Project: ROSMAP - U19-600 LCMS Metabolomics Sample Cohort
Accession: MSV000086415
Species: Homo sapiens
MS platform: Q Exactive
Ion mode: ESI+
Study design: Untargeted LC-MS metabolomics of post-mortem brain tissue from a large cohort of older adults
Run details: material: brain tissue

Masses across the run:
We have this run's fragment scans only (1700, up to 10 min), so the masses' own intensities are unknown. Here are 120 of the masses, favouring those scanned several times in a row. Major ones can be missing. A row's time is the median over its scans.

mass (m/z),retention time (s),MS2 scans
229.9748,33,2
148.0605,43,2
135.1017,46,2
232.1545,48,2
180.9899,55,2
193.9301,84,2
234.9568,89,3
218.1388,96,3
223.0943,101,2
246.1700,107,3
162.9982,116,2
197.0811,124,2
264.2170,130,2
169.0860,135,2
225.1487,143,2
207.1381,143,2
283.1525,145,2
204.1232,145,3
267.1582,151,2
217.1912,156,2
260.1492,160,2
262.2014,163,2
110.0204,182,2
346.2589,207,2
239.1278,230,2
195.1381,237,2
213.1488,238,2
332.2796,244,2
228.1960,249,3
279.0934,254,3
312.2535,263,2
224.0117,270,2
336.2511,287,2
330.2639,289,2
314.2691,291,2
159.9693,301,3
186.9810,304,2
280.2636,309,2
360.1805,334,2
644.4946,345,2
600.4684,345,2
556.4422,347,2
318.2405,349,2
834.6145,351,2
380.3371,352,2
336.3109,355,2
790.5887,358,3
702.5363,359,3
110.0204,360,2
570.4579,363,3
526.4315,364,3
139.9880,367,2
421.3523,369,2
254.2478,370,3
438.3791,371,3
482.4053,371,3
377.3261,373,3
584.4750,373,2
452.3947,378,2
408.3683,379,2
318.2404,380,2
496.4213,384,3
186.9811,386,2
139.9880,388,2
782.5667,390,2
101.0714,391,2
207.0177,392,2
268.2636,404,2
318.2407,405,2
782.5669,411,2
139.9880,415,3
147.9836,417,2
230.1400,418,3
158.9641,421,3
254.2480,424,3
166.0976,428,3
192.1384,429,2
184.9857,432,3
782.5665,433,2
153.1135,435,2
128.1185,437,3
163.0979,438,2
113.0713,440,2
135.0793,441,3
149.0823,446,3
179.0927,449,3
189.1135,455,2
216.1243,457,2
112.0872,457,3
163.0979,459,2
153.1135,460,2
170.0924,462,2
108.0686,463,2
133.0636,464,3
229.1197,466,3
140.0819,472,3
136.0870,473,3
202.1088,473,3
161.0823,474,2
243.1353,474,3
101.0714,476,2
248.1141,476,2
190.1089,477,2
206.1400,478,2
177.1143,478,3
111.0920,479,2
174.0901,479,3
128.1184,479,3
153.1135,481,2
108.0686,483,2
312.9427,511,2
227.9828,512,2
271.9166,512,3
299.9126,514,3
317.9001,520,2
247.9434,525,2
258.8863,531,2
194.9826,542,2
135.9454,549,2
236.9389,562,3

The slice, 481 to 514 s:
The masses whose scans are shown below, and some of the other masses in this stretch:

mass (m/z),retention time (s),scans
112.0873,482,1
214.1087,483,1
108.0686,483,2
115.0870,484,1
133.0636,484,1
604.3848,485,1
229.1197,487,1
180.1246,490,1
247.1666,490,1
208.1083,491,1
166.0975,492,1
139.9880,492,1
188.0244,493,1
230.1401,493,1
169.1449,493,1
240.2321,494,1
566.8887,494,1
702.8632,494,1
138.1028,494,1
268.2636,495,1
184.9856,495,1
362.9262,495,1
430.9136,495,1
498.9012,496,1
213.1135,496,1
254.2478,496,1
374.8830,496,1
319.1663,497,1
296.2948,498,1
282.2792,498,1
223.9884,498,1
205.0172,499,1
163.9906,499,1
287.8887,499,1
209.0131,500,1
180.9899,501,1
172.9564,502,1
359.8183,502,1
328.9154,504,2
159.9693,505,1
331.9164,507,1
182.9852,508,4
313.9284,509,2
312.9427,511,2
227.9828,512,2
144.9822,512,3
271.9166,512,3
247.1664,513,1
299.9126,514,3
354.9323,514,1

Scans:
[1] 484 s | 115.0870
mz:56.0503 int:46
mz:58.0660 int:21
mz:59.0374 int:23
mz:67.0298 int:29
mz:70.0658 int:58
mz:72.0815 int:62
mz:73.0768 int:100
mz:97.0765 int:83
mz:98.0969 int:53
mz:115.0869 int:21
Likely formula C5H10N2O ([M+H]+, ion C5H11N2O+). (p = 0.90).
Assigned peaks: m/z 56.0503 C3H6N+ loss of C2H5NO; m/z 58.0660 C3H8N+ loss of C2H3NO; m/z 67.0298 C3H3N2+; m/z 70.0658 C4H8N+ loss of CH3NO; m/z 72.0815 C4H10N+ loss of HNCO; m/z 73.0768 C3H9N2+ loss of C2H2O; m/z 97.0765 C5H9N2+ loss of H2O; m/z 115.0869 C5H11N2O+ precursor

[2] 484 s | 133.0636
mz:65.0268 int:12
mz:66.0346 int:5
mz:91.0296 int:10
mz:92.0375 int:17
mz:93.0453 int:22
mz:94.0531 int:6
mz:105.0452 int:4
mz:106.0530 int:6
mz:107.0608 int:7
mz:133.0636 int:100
Neutral losses: HCN to 106.0530. Small ions: 105.0452 C6H5N2+, 93.0453 C5H5N2+, 91.0296 C5H3N2+. Formula: undetermined. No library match.

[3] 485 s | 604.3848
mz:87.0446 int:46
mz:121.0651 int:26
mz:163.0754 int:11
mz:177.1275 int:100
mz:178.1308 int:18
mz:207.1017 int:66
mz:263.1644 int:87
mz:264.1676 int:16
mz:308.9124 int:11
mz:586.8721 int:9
[M+NH4]+ of C34H50O8, probably Cc1cc(CCC(=O)OCCOCCOCCOC(=O)CCc2cc(C)c(O)c(C(C)(C)C)c2)cc(C(C)(C)C)c1O. (p = 0.83). Class: Benzene and substituted derivatives.
Assigned peaks: m/z 87.0446 C4H7O2+; m/z 121.0651 C8H9O+; m/z 163.0754 C10H11O2+; m/z 177.1275 C12H17O+ (*Cc1cc(C)c(O)c(C(C)(C)C)c1); m/z 207.1017 C12H15O3+; m/z 263.1644 C16H23O3+ (*CCOC(=O)CCc1cc(C)c(O)c(C(C)(C)C)c1)
Chance of each structure for C34H50O8 [M+NH4]+: 0.83 Cc1cc(CCC(=O)OCCOCCOCCOC(=O)CCc2cc(C)c(O)c(C(C)(C)C)c2)cc(C(C)(C)C)c1O; 0.17 something else

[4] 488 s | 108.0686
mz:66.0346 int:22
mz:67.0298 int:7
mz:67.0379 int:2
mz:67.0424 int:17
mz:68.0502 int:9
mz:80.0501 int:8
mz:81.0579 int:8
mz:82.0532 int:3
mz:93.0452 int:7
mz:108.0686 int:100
Neutral losses: HCN to 81.0579. Small ions: 93.0452 C5H5N2+, 80.0501 C5H6N+. Formula: undetermined. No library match.

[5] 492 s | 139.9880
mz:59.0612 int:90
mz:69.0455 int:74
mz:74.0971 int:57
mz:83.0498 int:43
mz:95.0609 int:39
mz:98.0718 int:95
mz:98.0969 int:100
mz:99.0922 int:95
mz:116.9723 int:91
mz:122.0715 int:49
Likely inorganic or metal-containing ion. This scan alone may not settle the call. (p = 0.78)

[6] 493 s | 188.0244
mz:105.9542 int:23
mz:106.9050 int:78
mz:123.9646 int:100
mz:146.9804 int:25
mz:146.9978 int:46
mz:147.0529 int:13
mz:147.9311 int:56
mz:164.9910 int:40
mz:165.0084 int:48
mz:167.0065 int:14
Formula: undetermined. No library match.

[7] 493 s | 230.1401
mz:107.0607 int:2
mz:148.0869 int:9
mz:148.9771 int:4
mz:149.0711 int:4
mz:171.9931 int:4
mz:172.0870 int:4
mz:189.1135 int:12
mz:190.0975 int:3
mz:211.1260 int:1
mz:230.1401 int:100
Ion formula probably C12H16N5+. (p = 0.56).
Assigned peaks: m/z 107.0607 C6H7N2+; m/z 148.0869 C8H10N3+ loss of C4H6N2; m/z 172.0870 C10H10N3+ loss of C2H6N2; m/z 189.1135 C10H13N4+ loss of C2H3N; m/z 230.1401 C12H16N5+ precursor

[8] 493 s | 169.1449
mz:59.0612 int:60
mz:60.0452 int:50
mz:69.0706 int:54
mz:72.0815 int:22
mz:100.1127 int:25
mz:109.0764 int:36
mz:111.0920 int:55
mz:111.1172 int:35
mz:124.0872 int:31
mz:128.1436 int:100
Likely formula C8H16N4 ([M+H]+, ion C8H17N4+). (p = 0.79).
Assigned peaks: m/z 59.0612 C2H7N2+; m/z 69.0706 C5H9+; m/z 72.0815 C4H10N+ loss of C4H7N3; m/z 100.1127 C6H14N+ loss of C2H3N3; m/z 109.0764 C6H9N2+ loss of C2H8N2; m/z 111.0920 C6H11N2+ loss of C2H6N2; m/z 124.0872 C6H10N3+ loss of C2H7N

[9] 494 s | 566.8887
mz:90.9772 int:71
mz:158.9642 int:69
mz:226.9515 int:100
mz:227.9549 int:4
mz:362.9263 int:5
Likely salt cluster ion. (p = 0.80)

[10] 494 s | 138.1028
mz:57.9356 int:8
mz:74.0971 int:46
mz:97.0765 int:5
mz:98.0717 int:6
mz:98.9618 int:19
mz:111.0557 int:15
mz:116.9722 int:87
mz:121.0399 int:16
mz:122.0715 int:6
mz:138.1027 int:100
Ion formula probably C7H12N3+.

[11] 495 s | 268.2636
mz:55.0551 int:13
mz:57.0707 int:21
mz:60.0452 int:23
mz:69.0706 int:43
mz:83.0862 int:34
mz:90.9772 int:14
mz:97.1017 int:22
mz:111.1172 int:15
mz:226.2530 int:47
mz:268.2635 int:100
Ion formula probably C17H34NO+. (p = 0.88).
Assigned peaks: m/z 55.0551 C4H7+; m/z 57.0707 C4H9+; m/z 60.0452 C2H6NO+; m/z 69.0706 C5H9+; m/z 83.0862 C6H11+; m/z 97.1017 C7H13+; m/z 111.1172 C8H15+; m/z 226.2530 C15H32N+ loss of C2H2O; m/z 268.2635 C17H34NO+ precursor

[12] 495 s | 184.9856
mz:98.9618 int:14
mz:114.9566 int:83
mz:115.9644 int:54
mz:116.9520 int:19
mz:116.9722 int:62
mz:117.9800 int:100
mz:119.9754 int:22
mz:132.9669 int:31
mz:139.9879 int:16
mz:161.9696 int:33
Likely inorganic or metal-containing ion. (p = 0.80)

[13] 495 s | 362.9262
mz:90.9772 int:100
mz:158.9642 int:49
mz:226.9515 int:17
Likely salt cluster ion. (p = 0.80)

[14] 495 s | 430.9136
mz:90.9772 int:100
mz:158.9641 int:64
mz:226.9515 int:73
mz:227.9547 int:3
Likely salt cluster ion. (p = 0.84)

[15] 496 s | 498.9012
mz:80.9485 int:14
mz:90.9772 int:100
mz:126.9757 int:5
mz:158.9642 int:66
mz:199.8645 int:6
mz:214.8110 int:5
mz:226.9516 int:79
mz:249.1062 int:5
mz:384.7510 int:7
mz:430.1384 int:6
Likely salt cluster ion. (p = 0.96)

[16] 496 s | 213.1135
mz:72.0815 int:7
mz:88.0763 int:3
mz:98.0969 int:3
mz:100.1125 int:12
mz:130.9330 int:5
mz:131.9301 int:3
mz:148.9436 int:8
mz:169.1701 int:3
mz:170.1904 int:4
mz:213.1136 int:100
Ion formula probably C12H13N4+. This ion alone may not settle the call.

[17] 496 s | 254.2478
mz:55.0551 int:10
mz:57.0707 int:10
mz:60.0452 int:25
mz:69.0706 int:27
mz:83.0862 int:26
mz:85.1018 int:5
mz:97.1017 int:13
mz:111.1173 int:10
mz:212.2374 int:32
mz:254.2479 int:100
Likely formula C16H31NO ([M+H]+, ion C16H32NO+). (p = 0.82).
Assigned peaks: m/z 55.0551 C4H7+; m/z 57.0707 C4H9+; m/z 60.0452 C2H6NO+; m/z 69.0706 C5H9+; m/z 83.0862 C6H11+; m/z 85.1018 C6H13+; m/z 97.1017 C7H13+; m/z 111.1173 C8H15+; m/z 212.2374 C14H30N+ loss of C2H2O; m/z 254.2479 C16H32NO+ precursor

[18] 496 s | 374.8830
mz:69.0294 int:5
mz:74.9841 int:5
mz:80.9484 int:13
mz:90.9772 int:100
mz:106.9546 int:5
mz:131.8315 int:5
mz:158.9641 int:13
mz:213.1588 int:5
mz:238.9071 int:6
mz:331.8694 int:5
Likely inorganic or metal-containing ion. (p = 0.80)

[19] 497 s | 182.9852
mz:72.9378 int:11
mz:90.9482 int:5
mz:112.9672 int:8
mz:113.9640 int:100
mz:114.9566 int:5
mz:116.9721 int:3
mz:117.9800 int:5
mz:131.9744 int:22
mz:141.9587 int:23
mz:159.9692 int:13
Likely inorganic or metal-containing ion. (p = 0.80)

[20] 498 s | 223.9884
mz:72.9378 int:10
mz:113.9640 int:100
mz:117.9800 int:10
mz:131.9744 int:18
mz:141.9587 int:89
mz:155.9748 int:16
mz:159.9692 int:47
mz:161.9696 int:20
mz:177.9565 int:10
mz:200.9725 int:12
Likely inorganic or metal-containing ion. (p = 0.80)

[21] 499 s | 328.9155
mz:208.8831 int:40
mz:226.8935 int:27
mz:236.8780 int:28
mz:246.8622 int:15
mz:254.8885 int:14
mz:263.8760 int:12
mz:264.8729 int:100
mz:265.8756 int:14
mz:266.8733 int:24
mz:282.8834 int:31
Likely inorganic or metal-containing ion. (p = 0.80)

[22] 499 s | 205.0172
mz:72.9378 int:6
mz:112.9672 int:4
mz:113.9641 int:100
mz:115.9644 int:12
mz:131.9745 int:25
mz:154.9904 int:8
Likely inorganic or metal-containing ion. (p = 0.80)

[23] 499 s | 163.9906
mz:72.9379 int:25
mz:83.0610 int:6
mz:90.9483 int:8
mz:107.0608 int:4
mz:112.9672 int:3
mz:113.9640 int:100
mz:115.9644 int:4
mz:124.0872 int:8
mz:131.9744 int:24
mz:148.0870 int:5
Likely inorganic or metal-containing ion. (p = 0.80)

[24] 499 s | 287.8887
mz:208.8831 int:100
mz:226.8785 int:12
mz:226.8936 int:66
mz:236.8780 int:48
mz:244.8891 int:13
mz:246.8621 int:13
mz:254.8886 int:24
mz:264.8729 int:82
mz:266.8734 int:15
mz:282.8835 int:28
Likely inorganic or metal-containing ion. (p = 0.80)

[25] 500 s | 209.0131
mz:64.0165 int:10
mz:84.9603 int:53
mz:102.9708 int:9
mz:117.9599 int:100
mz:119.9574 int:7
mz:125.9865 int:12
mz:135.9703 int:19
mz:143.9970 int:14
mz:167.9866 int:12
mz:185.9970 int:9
Likely inorganic or metal-containing ion. (p = 0.80)

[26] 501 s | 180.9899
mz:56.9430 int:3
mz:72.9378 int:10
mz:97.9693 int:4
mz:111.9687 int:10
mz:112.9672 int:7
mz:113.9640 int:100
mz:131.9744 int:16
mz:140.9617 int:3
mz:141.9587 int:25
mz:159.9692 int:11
Likely inorganic or metal-containing ion. (p = 0.80)

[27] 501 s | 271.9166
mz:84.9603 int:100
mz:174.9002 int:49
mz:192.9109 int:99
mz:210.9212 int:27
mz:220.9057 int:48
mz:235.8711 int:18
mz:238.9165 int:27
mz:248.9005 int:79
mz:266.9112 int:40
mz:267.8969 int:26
Likely inorganic or metal-containing ion. (p = 0.80)

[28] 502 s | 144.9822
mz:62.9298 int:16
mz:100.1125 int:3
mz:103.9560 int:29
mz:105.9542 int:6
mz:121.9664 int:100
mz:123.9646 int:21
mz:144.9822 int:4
Likely inorganic or metal-containing ion. (p = 0.80)

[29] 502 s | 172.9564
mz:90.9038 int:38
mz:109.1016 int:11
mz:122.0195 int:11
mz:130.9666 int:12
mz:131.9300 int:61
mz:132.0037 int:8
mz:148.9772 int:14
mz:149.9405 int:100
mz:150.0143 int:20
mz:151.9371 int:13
Likely inorganic or metal-containing ion. (p = 0.80)

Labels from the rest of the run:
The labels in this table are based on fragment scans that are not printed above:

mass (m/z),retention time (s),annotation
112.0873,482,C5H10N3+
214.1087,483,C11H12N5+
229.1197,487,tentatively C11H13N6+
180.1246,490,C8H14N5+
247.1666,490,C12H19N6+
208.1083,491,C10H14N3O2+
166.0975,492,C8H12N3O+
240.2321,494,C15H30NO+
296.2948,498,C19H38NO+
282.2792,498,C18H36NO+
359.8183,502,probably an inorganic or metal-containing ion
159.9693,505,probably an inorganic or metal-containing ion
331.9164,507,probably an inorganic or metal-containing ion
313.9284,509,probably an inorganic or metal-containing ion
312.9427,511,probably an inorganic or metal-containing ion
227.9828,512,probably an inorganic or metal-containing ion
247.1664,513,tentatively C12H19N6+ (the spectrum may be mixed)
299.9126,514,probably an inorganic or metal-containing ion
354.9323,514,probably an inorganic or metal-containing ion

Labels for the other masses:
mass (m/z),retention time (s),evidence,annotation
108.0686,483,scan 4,not assigned
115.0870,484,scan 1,probably C5H10N2O [M+H]+
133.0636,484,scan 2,not assigned
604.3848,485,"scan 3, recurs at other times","likely Cc1cc(CCC(=O)OCCOCCOCCOC(=O)CCc2cc(C)c(O)c(C(C)(C)C)c2)cc(C(C)(C)C)c1O, C34H50O8 [M+NH4]+, usually a lab contaminant (perhaps background, or a peak's tail)"
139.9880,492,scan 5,probably an inorganic or metal-containing ion
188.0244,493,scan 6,not assigned
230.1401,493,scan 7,tentatively C12H16N5+
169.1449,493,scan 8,probably C8H16N4 [M+H]+
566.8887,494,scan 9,probably a salt cluster ion
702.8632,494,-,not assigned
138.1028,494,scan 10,tentatively C7H12N3+
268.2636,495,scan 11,tentatively C17H34NO+
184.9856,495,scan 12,probably an inorganic or metal-containing ion
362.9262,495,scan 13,probably a salt cluster ion
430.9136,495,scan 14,probably a salt cluster ion
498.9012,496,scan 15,probably a salt cluster ion
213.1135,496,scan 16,tentatively C12H13N4+
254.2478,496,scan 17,probably C16H31NO [M+H]+
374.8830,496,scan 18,probably an inorganic or metal-containing ion
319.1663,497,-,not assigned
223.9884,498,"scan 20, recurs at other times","probably an inorganic or metal-containing ion (perhaps background, or a peak's tail)"
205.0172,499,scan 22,probably an inorganic or metal-containing ion
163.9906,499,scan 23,probably an inorganic or metal-containing ion
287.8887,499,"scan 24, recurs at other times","probably an inorganic or metal-containing ion (perhaps background, or a peak's tail)"
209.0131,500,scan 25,probably an inorganic or metal-containing ion
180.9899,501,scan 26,probably an inorganic or metal-containing ion
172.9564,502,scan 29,probably an inorganic or metal-containing ion
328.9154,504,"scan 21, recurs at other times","probably an inorganic or metal-containing ion (perhaps background, or a peak's tail)"
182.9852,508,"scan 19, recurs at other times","probably an inorganic or metal-containing ion (perhaps background, or a peak's tail)"
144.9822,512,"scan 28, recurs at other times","probably an inorganic or metal-containing ion (perhaps background, or a peak's tail)"
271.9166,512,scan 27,probably an inorganic or metal-containing ion